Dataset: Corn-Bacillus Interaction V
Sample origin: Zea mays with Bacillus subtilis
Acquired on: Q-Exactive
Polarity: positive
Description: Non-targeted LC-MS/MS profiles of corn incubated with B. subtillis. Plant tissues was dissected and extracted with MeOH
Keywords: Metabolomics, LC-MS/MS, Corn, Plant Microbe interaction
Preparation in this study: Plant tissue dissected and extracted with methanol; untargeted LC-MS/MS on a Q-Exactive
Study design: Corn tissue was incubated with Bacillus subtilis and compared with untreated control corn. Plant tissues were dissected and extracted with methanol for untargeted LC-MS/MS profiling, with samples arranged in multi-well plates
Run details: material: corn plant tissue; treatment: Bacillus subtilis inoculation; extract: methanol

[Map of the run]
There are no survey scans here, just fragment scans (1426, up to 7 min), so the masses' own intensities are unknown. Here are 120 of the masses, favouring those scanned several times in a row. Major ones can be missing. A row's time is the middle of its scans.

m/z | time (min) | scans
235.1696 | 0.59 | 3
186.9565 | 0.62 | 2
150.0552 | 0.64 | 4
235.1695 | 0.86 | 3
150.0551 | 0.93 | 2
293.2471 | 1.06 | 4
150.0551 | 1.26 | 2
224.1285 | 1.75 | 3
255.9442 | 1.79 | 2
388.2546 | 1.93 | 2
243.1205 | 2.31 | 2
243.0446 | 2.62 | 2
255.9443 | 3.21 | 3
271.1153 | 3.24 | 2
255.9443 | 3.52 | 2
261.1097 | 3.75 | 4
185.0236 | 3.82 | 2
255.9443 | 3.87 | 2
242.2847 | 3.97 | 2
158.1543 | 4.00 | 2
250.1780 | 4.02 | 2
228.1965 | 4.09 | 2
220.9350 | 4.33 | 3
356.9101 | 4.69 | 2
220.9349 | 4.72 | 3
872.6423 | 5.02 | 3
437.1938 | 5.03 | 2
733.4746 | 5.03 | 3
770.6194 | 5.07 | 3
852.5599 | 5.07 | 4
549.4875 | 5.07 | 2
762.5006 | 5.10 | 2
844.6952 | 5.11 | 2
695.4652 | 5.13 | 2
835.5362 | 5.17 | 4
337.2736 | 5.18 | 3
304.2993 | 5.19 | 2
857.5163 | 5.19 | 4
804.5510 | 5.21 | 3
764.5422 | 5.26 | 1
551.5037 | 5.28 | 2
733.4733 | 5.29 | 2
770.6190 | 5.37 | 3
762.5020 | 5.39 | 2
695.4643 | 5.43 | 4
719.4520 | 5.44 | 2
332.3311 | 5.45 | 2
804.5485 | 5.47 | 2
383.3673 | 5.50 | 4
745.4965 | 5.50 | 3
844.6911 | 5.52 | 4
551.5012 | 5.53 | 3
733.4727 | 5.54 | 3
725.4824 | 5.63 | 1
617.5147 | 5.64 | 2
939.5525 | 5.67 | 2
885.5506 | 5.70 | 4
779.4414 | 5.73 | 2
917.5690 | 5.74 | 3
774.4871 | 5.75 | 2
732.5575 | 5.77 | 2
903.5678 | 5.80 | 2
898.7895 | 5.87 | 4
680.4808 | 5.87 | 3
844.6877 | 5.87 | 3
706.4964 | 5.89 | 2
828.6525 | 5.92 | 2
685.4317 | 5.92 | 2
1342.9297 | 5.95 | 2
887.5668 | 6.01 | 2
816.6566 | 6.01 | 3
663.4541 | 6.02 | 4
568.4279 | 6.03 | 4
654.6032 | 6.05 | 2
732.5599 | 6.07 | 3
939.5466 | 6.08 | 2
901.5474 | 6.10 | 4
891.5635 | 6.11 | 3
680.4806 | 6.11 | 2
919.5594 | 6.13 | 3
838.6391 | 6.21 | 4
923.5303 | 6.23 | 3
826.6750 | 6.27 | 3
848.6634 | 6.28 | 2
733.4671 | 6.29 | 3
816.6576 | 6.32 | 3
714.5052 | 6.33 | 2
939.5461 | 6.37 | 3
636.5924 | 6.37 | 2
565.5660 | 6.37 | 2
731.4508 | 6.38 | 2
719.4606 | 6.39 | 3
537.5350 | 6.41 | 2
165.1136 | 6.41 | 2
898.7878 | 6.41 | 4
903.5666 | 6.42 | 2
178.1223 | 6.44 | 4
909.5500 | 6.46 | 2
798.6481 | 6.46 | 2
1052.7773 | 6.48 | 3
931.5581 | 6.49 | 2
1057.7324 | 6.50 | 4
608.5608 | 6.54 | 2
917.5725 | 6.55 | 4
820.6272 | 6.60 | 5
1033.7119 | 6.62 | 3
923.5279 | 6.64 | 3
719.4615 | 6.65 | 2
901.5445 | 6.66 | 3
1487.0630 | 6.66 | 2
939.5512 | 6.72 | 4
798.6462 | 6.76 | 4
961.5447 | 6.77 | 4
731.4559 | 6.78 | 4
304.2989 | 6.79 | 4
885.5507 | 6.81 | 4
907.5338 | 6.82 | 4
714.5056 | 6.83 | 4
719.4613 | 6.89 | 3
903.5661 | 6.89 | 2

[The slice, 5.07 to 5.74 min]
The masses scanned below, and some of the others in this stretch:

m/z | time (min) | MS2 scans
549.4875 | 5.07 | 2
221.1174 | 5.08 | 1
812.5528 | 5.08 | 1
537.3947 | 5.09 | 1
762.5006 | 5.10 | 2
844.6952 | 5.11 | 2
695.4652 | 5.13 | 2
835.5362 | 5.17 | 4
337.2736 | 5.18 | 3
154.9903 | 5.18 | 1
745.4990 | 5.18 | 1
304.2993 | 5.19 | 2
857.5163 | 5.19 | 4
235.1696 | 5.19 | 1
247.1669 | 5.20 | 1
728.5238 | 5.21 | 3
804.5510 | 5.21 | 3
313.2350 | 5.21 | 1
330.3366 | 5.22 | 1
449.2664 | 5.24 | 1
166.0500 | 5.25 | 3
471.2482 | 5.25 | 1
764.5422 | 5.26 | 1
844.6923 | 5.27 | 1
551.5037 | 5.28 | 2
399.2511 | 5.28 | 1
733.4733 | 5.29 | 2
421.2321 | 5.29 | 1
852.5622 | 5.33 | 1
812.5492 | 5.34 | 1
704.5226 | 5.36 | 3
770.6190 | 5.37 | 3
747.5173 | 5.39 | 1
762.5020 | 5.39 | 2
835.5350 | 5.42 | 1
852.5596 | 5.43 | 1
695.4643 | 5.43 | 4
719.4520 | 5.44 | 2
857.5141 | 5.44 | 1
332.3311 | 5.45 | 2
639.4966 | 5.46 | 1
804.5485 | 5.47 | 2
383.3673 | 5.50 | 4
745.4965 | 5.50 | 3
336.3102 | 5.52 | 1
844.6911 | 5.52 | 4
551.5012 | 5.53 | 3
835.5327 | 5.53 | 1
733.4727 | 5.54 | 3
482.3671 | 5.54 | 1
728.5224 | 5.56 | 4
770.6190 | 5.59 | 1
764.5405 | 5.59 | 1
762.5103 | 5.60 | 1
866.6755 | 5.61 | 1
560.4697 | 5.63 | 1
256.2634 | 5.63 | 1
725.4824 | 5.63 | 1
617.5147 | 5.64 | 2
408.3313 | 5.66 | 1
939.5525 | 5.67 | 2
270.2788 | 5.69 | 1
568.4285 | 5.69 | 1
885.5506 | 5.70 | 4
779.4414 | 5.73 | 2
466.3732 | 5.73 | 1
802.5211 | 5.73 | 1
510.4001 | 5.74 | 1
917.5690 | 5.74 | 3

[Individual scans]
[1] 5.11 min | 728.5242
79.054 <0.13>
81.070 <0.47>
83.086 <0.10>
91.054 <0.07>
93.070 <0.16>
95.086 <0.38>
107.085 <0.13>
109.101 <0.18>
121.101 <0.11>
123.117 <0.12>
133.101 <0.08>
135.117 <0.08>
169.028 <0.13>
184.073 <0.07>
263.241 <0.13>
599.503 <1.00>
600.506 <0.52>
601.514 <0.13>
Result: Likely CCCCCC=CCC=CCCCCCCCC(=O)OCC(COP(=O)(O)OC)OC(=O)CCCCCCCC=CCC=CCCCCC or a close isomer (C40H71O8P, [M+NH4]+).
Fragment ions: 599.503: C39H67O4+; 184.073: C5H15NO4P+; 135.117: C10H15+; 133.101: C10H13+; 123.117: C9H15+; 121.101: C9H13+; 109.101: C8H13+; 107.085: C8H11+; 95.086: C7H11+; 93.070: C7H9+; 91.054: C7H7+; 83.086: C6H11+; 81.070: C6H9+; 79.054: C6H7+

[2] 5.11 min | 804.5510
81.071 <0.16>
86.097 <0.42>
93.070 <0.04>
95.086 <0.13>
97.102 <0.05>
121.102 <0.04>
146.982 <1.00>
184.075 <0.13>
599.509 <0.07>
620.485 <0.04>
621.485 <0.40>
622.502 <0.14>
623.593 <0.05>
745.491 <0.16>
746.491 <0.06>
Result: Ion C44H80NNaO8P+, likely [M+Na]+ of C44H80NO8P; structure open. Likely class: Glycerophospholipids.
Fragment ions: 184.075: C12H10NO+; 146.982: C2H5NaO4P+; 121.102: C9H13+; 97.102: C7H13+; 95.086: C7H11+; 93.070: C7H9+; 86.097: C5H12N+; 81.071: C6H9+

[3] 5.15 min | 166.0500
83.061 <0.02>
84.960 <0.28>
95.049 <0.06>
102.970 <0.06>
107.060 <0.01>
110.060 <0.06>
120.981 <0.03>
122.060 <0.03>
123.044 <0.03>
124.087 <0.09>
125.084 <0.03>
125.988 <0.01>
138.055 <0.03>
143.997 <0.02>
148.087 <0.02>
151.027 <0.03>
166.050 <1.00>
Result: Ion formula C8H8NO3+; adduct and structure open. A better scan would help confirm this.

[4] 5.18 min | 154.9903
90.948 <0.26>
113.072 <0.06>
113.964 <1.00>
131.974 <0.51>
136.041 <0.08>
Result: Likely inorganic or metal-containing ion.

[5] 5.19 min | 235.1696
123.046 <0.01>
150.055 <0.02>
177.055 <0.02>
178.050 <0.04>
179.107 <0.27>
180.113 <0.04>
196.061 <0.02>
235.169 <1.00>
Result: Ion formula C15H23O2+; adduct and structure open. A better scan would help confirm this.
Fragment ions: 235.169: C15H23O2+ precursor; 179.107: C11H15O2+ (loss of C4H8)

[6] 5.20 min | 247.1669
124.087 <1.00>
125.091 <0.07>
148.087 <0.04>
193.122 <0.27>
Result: Best ion formula, uncertain: C12H19N6+.
Fragment ions: 148.087: C8H10N3+ (loss of C4H9N3); 124.087: C6H10N3+ (loss of C6H9N3)

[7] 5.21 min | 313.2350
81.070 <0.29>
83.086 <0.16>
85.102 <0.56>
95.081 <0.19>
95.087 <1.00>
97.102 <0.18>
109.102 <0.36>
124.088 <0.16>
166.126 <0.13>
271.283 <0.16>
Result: Fragments with one fitting formula: 97.102 C7H13+, 95.087 C7H11+, 85.102 C6H13+, 83.086 C6H11+, 81.070 C6H9+.

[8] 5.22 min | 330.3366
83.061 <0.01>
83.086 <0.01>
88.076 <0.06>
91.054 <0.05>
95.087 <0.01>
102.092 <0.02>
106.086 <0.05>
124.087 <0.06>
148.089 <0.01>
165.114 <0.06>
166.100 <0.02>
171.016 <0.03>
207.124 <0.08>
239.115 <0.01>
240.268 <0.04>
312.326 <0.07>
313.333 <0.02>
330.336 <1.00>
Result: Ion formula C20H44NO2+; adduct and structure open.

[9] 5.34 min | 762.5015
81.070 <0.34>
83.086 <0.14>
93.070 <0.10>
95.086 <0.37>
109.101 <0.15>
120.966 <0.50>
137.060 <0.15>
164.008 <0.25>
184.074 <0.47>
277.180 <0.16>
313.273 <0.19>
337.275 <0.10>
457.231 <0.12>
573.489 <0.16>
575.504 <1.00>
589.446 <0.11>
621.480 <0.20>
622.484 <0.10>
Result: Best ion formula, uncertain: C41H74NNaO8P+. A better scan would help confirm this.
Fragment ions: 457.231: C21H39NaO7P+; 337.275: C21H37O3+; 313.273: C19H37O3+; 277.180: C17H25O3+; 164.008: C2H8NNaO4P+; 137.060: C8H9O2+; 109.101: C8H13+; 95.086: C7H11+; 93.070: C7H9+; 83.086: C6H11+; 81.070: C6H9+

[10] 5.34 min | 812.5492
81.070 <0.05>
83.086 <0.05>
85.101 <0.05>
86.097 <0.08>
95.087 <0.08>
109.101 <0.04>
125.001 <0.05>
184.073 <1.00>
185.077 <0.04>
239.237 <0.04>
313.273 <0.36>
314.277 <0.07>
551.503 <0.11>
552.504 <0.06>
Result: Fragments with one fitting formula: 95.087 C7H11+, 86.097 C5H12N+, 85.101 C6H13+, 83.086 C6H11+.

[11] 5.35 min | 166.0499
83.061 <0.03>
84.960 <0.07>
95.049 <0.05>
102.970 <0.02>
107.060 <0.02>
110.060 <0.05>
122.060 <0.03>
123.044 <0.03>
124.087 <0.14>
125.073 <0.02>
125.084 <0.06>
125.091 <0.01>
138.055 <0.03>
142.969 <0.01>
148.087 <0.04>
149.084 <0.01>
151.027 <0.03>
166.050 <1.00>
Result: Ion C8H8NO3+, likely [M+H]+ of C8H7NO3; structure open.

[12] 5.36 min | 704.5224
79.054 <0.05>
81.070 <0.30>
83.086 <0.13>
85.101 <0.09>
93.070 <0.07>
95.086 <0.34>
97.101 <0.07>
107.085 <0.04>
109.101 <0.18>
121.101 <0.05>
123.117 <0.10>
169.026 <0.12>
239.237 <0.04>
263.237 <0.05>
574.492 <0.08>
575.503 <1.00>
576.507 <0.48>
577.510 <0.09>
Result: [M+NH4]+ of C38H71O8P; a weak lead is CCCCCC=CCC=CCCCCCCCC(=O)OC(COC(=O)CCCCCCCCCCCCCCC)COP(=O)(O)OC or something close to it. Likely class: Glycerophospholipids.
Fragment ions: 575.503: C37H67O4+; 263.237: C18H31O+; 239.237: C16H31O+; 169.026: C4H10O5P+; 123.117: C9H15+; 121.101: C9H13+; 109.101: C8H13+; 107.085: C8H11+; 97.101: C7H13+; 95.086: C7H11+; 93.070: C7H9+; 85.101: C6H13+; 83.086: C6H11+; 81.070: C6H9+; 79.054: C6H7+

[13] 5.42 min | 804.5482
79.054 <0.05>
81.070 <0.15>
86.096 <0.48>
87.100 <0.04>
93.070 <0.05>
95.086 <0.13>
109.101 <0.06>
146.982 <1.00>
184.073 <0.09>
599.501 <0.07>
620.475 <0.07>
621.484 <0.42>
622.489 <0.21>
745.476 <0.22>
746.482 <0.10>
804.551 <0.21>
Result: Tentatively the lipid PC 36:4 (C44H80NO8P, [M+Na]+).
Fragment ions: 804.551: C44H80NNaO8P+ precursor; 745.476: C41H71NaO8P+ (loss of C3H9N); 620.475: C35H68NNaO4P+ (loss of C9H12O4); 146.982: C2H5NaO4P+; 109.101: C8H13+; 95.086: C7H11+; 93.070: C7H9+; 86.096: C5H12N+; 81.070: C6H9+; 79.054: C6H7+

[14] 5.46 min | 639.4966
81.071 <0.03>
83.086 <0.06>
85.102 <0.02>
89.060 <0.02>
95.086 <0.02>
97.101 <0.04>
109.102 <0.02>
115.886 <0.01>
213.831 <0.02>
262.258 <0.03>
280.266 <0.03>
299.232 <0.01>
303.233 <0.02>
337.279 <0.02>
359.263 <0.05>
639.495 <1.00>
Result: Best ion formula, uncertain: C39H68NaO5+.
Fragment ions: 639.495: C39H68NaO5+ precursor; 303.233: C20H31O2+; 109.102: C8H13+; 97.101: C7H13+; 95.086: C7H11+; 85.102: C6H13+; 83.086: C6H11+; 81.071: C6H9+

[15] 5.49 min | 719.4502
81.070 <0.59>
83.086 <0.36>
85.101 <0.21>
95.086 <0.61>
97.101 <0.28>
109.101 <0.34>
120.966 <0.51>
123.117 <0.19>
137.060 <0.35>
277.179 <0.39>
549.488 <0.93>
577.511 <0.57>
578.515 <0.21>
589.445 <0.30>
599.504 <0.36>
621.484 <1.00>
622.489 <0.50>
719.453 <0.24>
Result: Fragments with one fitting formula: 123.117 C9H15+, 109.101 C8H13+, 97.101 C7H13+, 95.086 C7H11+, 85.101 C6H13+, 83.086 C6H11+, 81.070 C6H9+.

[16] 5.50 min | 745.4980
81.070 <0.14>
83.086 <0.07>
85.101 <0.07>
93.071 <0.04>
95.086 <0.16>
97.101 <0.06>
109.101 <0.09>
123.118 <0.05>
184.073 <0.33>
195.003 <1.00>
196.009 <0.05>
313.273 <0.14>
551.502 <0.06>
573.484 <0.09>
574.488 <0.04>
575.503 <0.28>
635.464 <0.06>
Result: Fragments with one fitting formula: 109.101 C8H13+, 97.101 C7H13+, 95.086 C7H11+, 85.101 C6H13+, 83.086 C6H11+, 81.070 C6H9+.

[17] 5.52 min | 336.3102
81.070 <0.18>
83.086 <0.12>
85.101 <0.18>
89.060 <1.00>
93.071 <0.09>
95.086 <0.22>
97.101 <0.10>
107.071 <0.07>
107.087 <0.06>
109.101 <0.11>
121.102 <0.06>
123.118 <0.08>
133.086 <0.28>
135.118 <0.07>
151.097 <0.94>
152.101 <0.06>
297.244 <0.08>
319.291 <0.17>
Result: Likely Triethylene Glycol Monododecyl Ether, CCCCCCCCCCCCOCCOCCOCCO or a close isomer (C18H38O4, [M+NH4]+).
Fragment ions: 151.097: C6H15O4+ (loss of C12H27N); 109.101: C8H13+; 107.087: C8H11+; 97.101: C7H13+; 95.086: C7H11+; 93.071: C7H9+; 85.101: C6H13+; 83.086: C6H11+; 81.070: C6H9+

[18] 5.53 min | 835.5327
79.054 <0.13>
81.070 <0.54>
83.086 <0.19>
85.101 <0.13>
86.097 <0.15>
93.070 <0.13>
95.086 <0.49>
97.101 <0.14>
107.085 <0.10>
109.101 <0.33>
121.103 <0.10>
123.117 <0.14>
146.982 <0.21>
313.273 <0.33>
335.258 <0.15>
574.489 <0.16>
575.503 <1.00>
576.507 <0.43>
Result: Fragments with one fitting formula: 123.117 C9H15+, 109.101 C8H13+, 107.085 C8H11+, 97.101 C7H13+, 95.086 C7H11+, 93.070 C7H9+, 86.097 C5H12N+, 85.101 C6H13+, 83.086 C6H11+, 81.070 C6H9+, 79.054 C6H7+.

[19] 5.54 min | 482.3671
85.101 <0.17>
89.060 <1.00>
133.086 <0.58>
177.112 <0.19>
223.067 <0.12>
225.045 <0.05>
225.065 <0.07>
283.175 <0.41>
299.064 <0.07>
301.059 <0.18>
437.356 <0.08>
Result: Ion C24H52NO8+, likely [M+NH4]+ of C24H48O8; structure open. Likely class: Carboxylic acids and derivatives.
Fragment ions: 283.175: C12H27O7+ (loss of C12H25NO); 177.112: C8H17O4+; 133.086: C6H13O3+; 89.060: C4H9O2+; 85.101: C6H13+

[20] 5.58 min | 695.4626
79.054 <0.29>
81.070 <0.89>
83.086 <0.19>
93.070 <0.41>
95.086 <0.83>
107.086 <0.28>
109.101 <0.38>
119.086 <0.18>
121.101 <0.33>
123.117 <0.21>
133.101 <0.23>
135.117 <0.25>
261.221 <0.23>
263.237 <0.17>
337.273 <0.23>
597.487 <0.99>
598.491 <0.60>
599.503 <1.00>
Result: Probably PA 34:2, C37H69O8P, as [M+Na]+. A better scan would help confirm this.
Fragment ions: 599.503: C37H68NaO4+ (loss of HO4P); 598.491: C37H67NaO4+•; 597.487: C37H66NaO4+ (loss of H3PO4); 263.237: C18H31O+; 261.221: C18H29O+; 135.117: C10H15+; 133.101: C10H13+; 123.117: C9H15+; 121.101: C9H13+; 119.086: C9H11+; 109.101: C8H13+; 107.086: C8H11+; 95.086: C7H11+; 93.070: C7H9+; 83.086: C6H11+; 81.070: C6H9+; 79.054: C6H7+

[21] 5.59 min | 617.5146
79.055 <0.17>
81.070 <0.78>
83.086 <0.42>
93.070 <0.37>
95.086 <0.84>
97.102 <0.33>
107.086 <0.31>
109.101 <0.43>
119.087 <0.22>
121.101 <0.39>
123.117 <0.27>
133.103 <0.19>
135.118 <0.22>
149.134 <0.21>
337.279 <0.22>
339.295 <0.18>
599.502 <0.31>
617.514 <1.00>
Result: Best ion formula, uncertain: C39H69O5+.
Fragment ions: 617.514: C39H69O5+ precursor; 599.502: C39H67O4+ (loss of H2O); 123.117: C9H15+; 121.101: C9H13+; 109.101: C8H13+; 107.086: C8H11+; 95.086: C7H11+; 93.070: C7H9+; 83.086: C6H11+; 81.070: C6H9+; 79.055: C6H7+

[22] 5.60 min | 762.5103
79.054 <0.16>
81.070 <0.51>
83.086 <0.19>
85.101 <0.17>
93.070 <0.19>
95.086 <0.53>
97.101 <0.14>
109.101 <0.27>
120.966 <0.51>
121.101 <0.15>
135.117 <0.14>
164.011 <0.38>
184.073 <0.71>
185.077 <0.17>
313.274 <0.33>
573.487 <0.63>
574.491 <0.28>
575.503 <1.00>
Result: Best ion formula, uncertain: C41H74NNaO8P+. Likely class: Glycerophospholipids. A better scan would help confirm this.
Fragment ions: 313.274: C19H37O3+; 135.117: C10H15+; 121.101: C9H13+; 109.101: C8H13+; 97.101: C7H13+; 95.086: C7H11+; 93.070: C7H9+; 85.101: C6H13+; 83.086: C6H11+; 81.070: C6H9+; 79.054: C6H7+

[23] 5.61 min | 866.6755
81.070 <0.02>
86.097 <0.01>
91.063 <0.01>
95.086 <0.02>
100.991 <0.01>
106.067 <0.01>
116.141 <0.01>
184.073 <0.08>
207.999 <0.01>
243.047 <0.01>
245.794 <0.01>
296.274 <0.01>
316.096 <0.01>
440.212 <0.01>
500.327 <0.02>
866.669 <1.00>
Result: Fragments with one fitting formula: 95.086 C7H11+, 86.097 C5H12N+, 81.070 C6H9+.

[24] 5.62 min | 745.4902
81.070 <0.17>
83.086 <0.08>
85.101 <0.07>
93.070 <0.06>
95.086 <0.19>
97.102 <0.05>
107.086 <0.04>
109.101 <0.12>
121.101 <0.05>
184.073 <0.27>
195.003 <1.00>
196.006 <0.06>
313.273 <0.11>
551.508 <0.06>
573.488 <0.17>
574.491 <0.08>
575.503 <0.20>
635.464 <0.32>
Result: Fragments with one fitting formula: 121.101 C9H13+, 109.101 C8H13+, 95.086 C7H11+, 93.070 C7H9+, 85.101 C6H13+, 83.086 C6H11+, 81.070 C6H9+.

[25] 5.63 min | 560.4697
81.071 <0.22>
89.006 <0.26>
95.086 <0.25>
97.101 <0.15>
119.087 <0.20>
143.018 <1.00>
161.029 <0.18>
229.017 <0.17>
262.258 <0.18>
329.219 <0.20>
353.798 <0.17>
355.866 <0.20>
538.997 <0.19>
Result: Best ion formula, uncertain: C32H66NO4S+.

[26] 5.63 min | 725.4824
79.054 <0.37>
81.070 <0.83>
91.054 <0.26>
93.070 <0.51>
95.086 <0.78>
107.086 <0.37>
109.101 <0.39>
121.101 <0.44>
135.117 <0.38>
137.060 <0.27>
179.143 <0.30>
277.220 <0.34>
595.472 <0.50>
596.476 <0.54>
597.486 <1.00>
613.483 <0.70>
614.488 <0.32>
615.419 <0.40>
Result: Fragments with one fitting formula: 135.117 C10H15+, 121.101 C9H13+, 109.101 C8H13+, 107.086 C8H11+, 95.086 C7H11+, 93.070 C7H9+, 91.054 C7H7+, 81.070 C6H9+, 79.054 C6H7+. Commonly read as 91.054 (benzyl or tropylium), though other structures fit.

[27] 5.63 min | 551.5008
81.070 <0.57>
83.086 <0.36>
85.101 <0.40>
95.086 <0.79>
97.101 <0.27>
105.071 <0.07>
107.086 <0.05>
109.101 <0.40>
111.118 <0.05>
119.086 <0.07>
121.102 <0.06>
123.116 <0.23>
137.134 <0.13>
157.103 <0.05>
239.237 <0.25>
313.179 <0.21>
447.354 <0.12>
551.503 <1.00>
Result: Best ion formula, uncertain: C35H67O4+.
Fragment ions: 551.503: C35H67O4+ precursor; 239.237: C16H31O+; 123.116: C9H15+; 121.102: C9H13+; 119.086: C9H11+; 111.118: C8H15+; 109.101: C8H13+; 107.086: C8H11+; 105.071: C8H9+; 97.101: C7H13+; 95.086: C7H11+; 85.101: C6H13+; 83.086: C6H11+; 81.070: C6H9+

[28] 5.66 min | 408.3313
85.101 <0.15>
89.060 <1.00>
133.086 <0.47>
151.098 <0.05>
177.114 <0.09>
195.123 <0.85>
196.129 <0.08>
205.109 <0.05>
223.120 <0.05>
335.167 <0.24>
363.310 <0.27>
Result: [M+NH4]+ of C21H42O6; a weak lead is 2-[2-[2-(2-dodecoxyethoxy)ethoxy]ethoxy]ethyl formate, CCCCCCCCCCCCOCCOCCOCCOCCOC=O or something close to it. Likely class: Carboxylic acids and derivatives.
Fragment ions: 363.310: C20H43O5+ (loss of CH3NO); 195.123: C8H19O5+; 85.101: C6H13+

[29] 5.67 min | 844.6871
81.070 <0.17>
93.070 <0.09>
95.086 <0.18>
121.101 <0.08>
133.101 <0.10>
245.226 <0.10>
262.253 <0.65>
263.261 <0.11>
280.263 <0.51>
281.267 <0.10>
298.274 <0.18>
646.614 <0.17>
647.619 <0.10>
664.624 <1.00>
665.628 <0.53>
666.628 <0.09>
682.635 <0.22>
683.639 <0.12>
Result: Tentatively the lipid HexCer 42:1;O4 (C48H93NO10, [M+H]+).
Fragment ions: 682.635: C42H84NO5+ (loss of C6H10O5); 665.628: C46H81O2+; 664.624: C42H82NO4+ (loss of C6H12O6); 646.614: C42H80NO3+ (loss of C6H14O7); 298.274: C18H36NO2+; 280.263: C18H34NO+; 262.253: C18H32N+; 245.226: C18H29+; 133.101: C10H13+; 121.101: C9H13+; 95.086: C7H11+; 93.070: C7H9+; 81.070: C6H9+

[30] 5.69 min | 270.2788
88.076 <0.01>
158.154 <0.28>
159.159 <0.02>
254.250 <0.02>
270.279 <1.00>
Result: [M+H]+ of C17H35NO; best candidate, uncertain: N-octylnonanamide, CCCCCCCCNC(=O)CCCCCCCC. Likely class: Fatty Acyls.
Fragment ions: 270.279: C17H36NO+ precursor; 158.154: C9H20NO+ (loss of C8H16); 88.076: C4H10NO+ (loss of C13H26)
Possible structures for C17H35NO [M+H]+ (probability): N-octylnonanamide, CCCCCCCCNC(=O)CCCCCCCC: 65%; 7-methyl-N-octyloctanamide, CCCCCCCCNC(=O)CCCCCC(C)C: 4%; none of these: 31%

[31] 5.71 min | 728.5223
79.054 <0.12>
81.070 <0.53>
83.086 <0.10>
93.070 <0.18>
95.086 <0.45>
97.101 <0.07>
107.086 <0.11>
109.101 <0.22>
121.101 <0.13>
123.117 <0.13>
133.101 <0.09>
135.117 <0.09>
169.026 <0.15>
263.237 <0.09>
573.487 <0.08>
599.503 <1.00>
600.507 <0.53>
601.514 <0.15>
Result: Likely CCCCCC=CCC=CCCCCCCCC(=O)OCC(COP(=O)(O)OC)OC(=O)CCCCCCCC=CCC=CCCCCC or a close isomer (C40H71O8P, [M+NH4]+).
Fragment ions: 599.503: C39H67O4+; 573.487: C37H65O4+ (loss of C3H10NO4P); 263.237: C18H31O+; 169.026: C4H10O5P+; 135.117: C10H15+; 133.101: C10H13+; 123.117: C9H15+; 121.101: C9H13+; 109.101: C8H13+; 107.086: C8H11+; 97.101: C7H13+; 95.086: C7H11+; 93.070: C7H9+; 83.086: C6H11+; 81.070: C6H9+; 79.054: C6H7+

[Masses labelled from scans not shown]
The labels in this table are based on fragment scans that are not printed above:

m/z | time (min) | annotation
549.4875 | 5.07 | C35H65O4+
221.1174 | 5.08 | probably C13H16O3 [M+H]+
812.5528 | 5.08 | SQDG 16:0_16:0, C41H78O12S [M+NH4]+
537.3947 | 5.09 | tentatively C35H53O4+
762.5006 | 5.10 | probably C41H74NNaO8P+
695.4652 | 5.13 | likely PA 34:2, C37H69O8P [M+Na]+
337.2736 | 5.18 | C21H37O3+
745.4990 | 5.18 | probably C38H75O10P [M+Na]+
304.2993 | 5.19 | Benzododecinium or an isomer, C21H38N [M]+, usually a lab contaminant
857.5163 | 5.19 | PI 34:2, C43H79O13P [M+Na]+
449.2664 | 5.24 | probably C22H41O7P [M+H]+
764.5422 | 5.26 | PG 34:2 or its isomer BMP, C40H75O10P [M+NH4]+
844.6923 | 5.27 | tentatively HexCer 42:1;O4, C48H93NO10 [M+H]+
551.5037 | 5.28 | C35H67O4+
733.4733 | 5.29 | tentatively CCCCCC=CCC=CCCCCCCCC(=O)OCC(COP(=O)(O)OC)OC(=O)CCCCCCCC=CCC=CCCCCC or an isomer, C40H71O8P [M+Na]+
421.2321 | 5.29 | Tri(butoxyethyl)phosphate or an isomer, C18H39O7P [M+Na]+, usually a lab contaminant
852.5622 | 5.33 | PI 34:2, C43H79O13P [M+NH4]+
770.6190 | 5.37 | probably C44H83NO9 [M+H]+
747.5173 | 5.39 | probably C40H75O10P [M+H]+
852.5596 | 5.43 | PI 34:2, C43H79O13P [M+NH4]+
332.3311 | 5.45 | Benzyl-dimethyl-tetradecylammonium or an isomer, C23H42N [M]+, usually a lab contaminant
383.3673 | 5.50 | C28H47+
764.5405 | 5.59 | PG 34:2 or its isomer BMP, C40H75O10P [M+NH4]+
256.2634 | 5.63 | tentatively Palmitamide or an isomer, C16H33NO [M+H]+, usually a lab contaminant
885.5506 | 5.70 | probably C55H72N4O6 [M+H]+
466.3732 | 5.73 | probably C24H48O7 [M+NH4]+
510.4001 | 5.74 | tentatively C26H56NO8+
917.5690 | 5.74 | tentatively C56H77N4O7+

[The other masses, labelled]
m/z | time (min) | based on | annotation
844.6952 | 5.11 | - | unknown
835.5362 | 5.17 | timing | probably [M+H]+ of the molecule that gives 857.5163 (PI 34:2)
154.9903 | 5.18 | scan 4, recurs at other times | probably an inorganic or metal-containing ion (perhaps background, or a peak's tail)
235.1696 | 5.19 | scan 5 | probably C15H23O2+
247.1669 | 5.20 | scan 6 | tentatively C12H19N6+
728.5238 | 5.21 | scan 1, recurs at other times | likely CCCCCC=CCC=CCCCCCCCC(=O)OCC(COP(=O)(O)OC)OC(=O)CCCCCCCC=CCC=CCCCCC or an isomer, C40H71O8P [M+NH4]+ (perhaps background, or a peak's tail)
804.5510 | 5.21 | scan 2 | probably C44H80NO8P [M+Na]+
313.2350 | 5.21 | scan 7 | unknown
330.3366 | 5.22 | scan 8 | probably C20H44NO2+
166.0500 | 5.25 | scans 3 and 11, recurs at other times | probably C8H7NO3 [M+H]+ (perhaps background, or a peak's tail)
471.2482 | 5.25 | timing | probably [M+Na]+ of the molecule that gives 449.2664 (C22H41O7P)
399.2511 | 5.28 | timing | probably [M+H]+ of the molecule that gives 421.2321 (Tri(butoxyethyl)phosphate or an isomer), usually a lab contaminant
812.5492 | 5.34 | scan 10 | unknown
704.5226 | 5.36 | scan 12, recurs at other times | tentatively CCCCCC=CCC=CCCCCCCCC(=O)OC(COC(=O)CCCCCCCCCCCCCCC)COP(=O)(O)OC or an isomer, C38H71O8P [M+NH4]+ (perhaps background, or a peak's tail)
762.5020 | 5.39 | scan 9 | tentatively C41H74NNaO8P+
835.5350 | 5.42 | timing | probably [M+H]+ of the molecule that gives 852.5596 (PI 34:2)
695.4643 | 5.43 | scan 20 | likely PA 34:2, C37H69O8P [M+Na]+
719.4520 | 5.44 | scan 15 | unknown
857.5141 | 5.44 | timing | probably [M+Na]+ of the molecule that gives 852.5596 (PI 34:2)
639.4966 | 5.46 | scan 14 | tentatively C39H68NaO5+
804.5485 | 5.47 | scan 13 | tentatively PC 36:4, C44H80NO8P [M+Na]+
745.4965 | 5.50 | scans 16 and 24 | unknown
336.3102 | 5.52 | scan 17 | likely Triethylene Glycol Monododecyl Ether or an isomer, C18H38O4 [M+NH4]+, usually a lab contaminant
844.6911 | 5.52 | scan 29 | tentatively HexCer 42:1;O4, C48H93NO10 [M+H]+
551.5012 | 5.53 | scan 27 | tentatively C35H67O4+
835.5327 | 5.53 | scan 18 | unknown
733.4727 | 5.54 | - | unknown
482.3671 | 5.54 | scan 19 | probably C24H48O8 [M+NH4]+
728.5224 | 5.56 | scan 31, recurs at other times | likely CCCCCC=CCC=CCCCCCCCC(=O)OCC(COP(=O)(O)OC)OC(=O)CCCCCCCC=CCC=CCCCCC or an isomer, C40H71O8P [M+NH4]+ (perhaps background, or a peak's tail)
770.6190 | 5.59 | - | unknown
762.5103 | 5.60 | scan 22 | tentatively C41H74NNaO8P+
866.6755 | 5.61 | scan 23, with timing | probably [M+Na]+ of the molecule that gives 844.6911 (tentatively HexCer 42:1;O4)
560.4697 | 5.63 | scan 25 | tentatively C32H66NO4S+
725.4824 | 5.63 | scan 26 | unknown
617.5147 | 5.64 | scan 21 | tentatively C39H69O5+
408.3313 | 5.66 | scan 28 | tentatively 2-[2-[2-(2-dodecoxyethoxy)ethoxy]ethoxy]ethyl formate or an isomer, C21H42O6 [M+NH4]+, usually a lab contaminant
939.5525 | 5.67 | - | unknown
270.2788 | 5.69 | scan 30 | tentatively N-octylnonanamide, C17H35NO [M+H]+, usually a lab contaminant
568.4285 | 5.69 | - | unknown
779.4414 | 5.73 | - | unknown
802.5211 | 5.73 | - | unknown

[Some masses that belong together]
- At 5.19 min, 2 masses probably come from one molecule, PI 34:2 (C43H79O13P): 857.5163 [M+Na]+ and 835.5362 [M+H]+.
- At 5.24 min, 2 masses probably come from one molecule, C22H41O7P: 449.2664 [M+H]+ and 471.2482 [M+Na]+.
- At 5.29 min, 2 masses probably come from one molecule, Tri(butoxyethyl)phosphate or an isomer (C18H39O7P), usually a lab contaminant: 421.2321 [M+Na]+ and 399.2511 [M+H]+.
- At 5.43 min, 3 masses probably come from one molecule, PI 34:2 (C43H79O13P): 852.5596 [M+NH4]+, 835.5350 [M+H]+ and 857.5141 [M+Na]+.
- At 5.52 min, 2 masses probably come from one molecule, tentatively HexCer 42:1;O4 (C48H93NO10): 844.6911 [M+H]+ and 866.6755 [M+Na]+.